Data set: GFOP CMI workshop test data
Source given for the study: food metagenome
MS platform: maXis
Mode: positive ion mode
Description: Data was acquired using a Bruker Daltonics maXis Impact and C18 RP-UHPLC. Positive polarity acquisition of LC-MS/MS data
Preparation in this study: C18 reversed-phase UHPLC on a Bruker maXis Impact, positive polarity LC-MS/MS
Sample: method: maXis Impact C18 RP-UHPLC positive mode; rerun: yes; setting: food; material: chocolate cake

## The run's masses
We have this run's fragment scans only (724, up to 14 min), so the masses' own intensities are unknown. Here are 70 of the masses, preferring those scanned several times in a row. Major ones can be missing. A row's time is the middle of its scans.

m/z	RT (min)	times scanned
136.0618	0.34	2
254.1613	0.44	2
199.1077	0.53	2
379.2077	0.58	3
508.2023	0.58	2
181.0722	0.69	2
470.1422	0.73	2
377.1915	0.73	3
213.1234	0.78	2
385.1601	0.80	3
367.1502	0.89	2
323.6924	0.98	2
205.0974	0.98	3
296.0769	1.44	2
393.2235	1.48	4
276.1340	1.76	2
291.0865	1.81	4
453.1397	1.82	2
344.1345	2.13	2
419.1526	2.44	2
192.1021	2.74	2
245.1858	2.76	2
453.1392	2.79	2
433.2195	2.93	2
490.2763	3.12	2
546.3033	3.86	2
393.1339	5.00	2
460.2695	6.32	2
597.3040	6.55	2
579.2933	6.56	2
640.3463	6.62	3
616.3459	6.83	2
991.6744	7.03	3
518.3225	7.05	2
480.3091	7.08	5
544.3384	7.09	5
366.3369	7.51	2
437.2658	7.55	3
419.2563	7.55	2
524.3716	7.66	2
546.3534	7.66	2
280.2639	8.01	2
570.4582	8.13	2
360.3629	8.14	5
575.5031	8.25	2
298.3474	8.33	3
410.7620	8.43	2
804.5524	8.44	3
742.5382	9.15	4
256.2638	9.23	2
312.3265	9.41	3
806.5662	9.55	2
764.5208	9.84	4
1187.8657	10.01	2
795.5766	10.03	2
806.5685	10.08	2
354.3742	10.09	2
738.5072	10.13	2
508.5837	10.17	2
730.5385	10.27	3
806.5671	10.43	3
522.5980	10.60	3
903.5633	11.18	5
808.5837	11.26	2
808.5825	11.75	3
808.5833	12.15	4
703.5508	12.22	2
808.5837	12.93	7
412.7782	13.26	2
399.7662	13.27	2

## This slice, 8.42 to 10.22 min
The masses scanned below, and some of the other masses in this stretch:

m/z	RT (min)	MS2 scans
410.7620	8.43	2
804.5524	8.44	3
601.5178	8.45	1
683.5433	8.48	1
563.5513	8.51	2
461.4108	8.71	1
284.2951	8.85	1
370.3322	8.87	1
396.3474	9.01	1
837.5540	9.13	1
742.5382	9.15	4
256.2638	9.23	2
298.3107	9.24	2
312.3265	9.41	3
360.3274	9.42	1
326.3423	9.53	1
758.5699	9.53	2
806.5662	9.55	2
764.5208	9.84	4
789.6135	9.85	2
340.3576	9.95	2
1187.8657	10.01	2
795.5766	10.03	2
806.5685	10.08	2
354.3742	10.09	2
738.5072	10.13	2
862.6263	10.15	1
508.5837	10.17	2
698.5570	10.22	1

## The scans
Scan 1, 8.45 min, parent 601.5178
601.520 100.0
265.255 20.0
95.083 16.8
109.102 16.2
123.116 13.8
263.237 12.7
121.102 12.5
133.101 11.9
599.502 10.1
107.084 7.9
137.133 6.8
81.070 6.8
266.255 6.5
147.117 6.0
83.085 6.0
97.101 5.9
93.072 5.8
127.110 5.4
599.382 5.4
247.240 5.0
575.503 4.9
The ion is C39H69O4+.
Assigned peaks: 81.070 C6H9+; 83.085 C6H11+; 97.101 C7H13+; 109.102 C8H13+; 121.102 C9H13+; 123.116 C9H15+; 133.101 C10H13+; 137.133 C10H17+; 147.117 C11H15+; 263.237 C18H31O+; 575.503 C37H67O4+; 601.520 C39H69O4+ (precursor)

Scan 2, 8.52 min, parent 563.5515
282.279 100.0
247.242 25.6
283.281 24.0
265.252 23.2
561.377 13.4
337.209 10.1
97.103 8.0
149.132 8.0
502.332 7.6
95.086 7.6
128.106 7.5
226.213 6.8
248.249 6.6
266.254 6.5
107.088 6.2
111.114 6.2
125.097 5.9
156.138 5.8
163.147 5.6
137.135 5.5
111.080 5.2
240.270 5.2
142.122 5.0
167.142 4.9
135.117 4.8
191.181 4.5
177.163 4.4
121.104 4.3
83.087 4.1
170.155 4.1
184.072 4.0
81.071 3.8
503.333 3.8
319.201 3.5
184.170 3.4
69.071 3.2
A weak lead: FA 18:1 amide, C18H35NO, [2M+H]+. This ion alone may not settle the call.
Assigned peaks: 95.086 C7H11+; 111.080 C7H11O+; 125.097 C8H13O+; 128.106 C7H14NO+; 135.117 C10H15+; 142.122 C8H16NO+; 149.132 C11H17+; 156.138 C9H18NO+; 167.142 C11H19O+; 170.155 C10H20NO+; 240.270 C16H34N+; 247.242 C18H31+; 265.252 C18H33O+; 282.279 C18H36NO+

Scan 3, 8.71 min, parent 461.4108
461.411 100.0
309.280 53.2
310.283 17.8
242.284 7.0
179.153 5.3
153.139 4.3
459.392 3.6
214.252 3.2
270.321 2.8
Best ion formula, uncertain: C29H53N2O2+.
Assigned peaks: 153.139 C9H17N2+; 214.252 C14H32N+; 242.284 C16H36N+; 309.280 C20H37O2+; 461.411 C29H53N2O2+ (precursor)

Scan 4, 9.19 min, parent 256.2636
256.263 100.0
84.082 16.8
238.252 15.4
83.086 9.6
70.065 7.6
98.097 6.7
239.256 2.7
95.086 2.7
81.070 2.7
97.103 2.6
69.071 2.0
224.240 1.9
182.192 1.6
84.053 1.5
C16H34NO+; most likely C16H33NO as [M+H]+. No structure assigned.
Assigned peaks: 69.071 C5H9+; 70.065 C4H8N+; 81.070 C6H9+; 83.086 C6H11+; 95.086 C7H11+; 98.097 C6H12N+; 238.252 C16H32N+; 256.263 C16H34NO+ (precursor)

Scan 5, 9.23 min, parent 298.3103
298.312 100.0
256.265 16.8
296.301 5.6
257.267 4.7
C19H40NO+; most likely C19H39NO as [M+H]+. No structure assigned.
Assigned peaks: 256.265 C16H34NO+; 298.312 C19H40NO+ (precursor)
Possible structures for C19H39NO [M+H]+ (probability): 0.22 Hexadecanoic acid propylamide, CCCCCCCCCCCCCCCC(=O)NCCC; 0.07 Palmitoylisopropylamide, CCCCCCCCCCCCCCCC(=O)NC(C)C; 0.03 2-heptyl-N-propan-2-ylnonanamide, CCCCCCCC(CCCCCCC)C(=O)NC(C)C; 0.68 other

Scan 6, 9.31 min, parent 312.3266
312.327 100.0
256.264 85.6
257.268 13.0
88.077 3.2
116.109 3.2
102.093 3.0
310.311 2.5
The ion is C20H42NO+. A better scan would help confirm this.
Assigned peaks: 256.264 C16H34NO+; 312.327 C20H42NO+ (precursor)

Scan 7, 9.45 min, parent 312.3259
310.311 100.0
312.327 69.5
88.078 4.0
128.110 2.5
The ion is C20H42NO+.

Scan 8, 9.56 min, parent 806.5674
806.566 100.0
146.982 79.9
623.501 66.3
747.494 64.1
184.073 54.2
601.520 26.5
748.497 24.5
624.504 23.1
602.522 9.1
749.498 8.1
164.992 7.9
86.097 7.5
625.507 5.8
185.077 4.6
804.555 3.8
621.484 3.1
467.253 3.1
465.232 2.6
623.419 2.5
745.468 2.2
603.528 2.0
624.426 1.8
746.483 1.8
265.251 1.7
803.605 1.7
Best ion formula, uncertain: C44H82NNaO8P+. Class: Glycerophospholipids.
Assigned peaks: 86.097 C5H12N+; 146.982 C2H5NaO4P+; 164.992 C2H7NaO5P+; 601.520 C39H69O4+; 747.494 C41H73NaO8P+; 806.566 C44H82NNaO8P+ (precursor)

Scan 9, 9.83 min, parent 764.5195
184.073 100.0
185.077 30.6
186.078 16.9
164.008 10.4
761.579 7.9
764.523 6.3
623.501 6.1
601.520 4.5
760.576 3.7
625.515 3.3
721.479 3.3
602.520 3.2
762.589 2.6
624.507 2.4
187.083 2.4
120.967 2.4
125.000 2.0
Best ion formula, uncertain: C41H76NNaO8P+. Class: Glycerophospholipids.
Assigned peaks: 164.008 C2H8NNaO4P+; 601.520 C39H69O4+; 623.501 C39H68NaO4+; 764.523 C41H76NNaO8P+ (precursor)

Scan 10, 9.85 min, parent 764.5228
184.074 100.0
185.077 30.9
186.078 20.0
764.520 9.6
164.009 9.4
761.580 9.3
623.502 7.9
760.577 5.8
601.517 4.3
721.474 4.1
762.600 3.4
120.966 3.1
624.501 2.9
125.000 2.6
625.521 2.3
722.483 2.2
Best ion formula, uncertain: C41H76NNaO8P+. Class: Glycerophospholipids.
Assigned peaks: 164.009 C2H8NNaO4P+; 601.517 C37H70NaO4+; 764.520 C41H76NNaO8P+ (precursor)

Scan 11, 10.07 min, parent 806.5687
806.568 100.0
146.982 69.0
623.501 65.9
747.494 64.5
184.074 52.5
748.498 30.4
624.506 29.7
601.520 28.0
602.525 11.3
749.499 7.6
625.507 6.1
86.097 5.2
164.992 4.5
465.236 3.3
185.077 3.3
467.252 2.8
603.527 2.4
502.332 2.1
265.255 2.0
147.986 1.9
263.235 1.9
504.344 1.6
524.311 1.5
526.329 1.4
Best ion formula, uncertain: C44H82NNaO8P+. Class: Glycerophospholipids.
Assigned peaks: 86.097 C5H12N+; 146.982 C2H5NaO4P+; 164.992 C2H7NaO5P+; 747.494 C41H73NaO8P+; 806.568 C44H82NNaO8P+ (precursor)

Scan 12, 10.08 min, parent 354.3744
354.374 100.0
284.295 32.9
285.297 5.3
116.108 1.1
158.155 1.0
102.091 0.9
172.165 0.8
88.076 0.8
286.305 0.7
C23H48NO+; most likely C23H47NO as [M+H]+. No structure assigned. Class: Fatty Acyls. A better scan would help confirm this.
Assigned peaks: 284.295 C18H38NO+; 354.374 C23H48NO+ (precursor)
Possible structures for C23H47NO [M+H]+ (probability): 0.20 amylamine-C18:0, CCCCCCCCCCCCCCCCCC(=O)NCCCCC; 0.12 N-(3-methylbutyl)octadecanamide, CCCCCCCCCCCCCCCCCC(=O)NCCC(C)C; 0.08 CCCCCCCCCCCCCCCCCC(=O)NCC(C)CC (in silico); 0.60 other

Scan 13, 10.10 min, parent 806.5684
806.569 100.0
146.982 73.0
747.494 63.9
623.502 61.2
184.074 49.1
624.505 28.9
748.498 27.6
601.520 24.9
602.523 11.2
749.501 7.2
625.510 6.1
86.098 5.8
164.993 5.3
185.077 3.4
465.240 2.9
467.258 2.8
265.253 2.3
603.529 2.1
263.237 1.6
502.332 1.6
Best ion formula, uncertain: C44H82NNaO8P+. Class: Glycerophospholipids.
Assigned peaks: 146.982 C2H5NaO4P+; 164.993 C2H7NaO5P+; 601.520 C39H69O4+; 747.494 C41H73NaO8P+; 806.569 C44H82NNaO8P+ (precursor)

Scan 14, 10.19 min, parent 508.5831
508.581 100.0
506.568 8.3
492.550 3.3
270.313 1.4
Best ion formula, uncertain: C35H74N+.

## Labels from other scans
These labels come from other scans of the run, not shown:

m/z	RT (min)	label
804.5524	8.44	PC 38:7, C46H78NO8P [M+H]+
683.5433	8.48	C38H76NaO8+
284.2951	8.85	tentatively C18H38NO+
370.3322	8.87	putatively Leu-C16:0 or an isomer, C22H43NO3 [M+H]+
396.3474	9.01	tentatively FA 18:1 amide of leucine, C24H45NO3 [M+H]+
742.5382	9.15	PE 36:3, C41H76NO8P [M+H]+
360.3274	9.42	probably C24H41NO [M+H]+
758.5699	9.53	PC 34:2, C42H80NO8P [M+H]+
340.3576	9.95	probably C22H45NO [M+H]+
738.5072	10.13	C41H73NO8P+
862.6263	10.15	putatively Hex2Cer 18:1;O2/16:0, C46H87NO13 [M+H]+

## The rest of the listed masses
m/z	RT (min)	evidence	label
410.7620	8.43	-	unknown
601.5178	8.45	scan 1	C39H69O4+
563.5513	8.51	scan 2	tentatively FA 18:1 amide, C18H35NO [2M+H]+, usually a lab contaminant
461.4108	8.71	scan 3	tentatively C29H53N2O2+
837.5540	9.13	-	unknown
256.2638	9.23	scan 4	probably C16H33NO [M+H]+
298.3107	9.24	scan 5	probably C19H39NO [M+H]+
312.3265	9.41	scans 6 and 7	probably C20H42NO+
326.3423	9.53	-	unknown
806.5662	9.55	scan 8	tentatively C44H82NNaO8P+
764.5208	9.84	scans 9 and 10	tentatively C41H76NNaO8P+
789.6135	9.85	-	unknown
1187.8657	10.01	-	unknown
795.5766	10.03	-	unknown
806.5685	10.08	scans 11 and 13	tentatively C44H82NNaO8P+
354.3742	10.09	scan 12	probably C23H47NO [M+H]+
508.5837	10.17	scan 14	tentatively C35H74N+
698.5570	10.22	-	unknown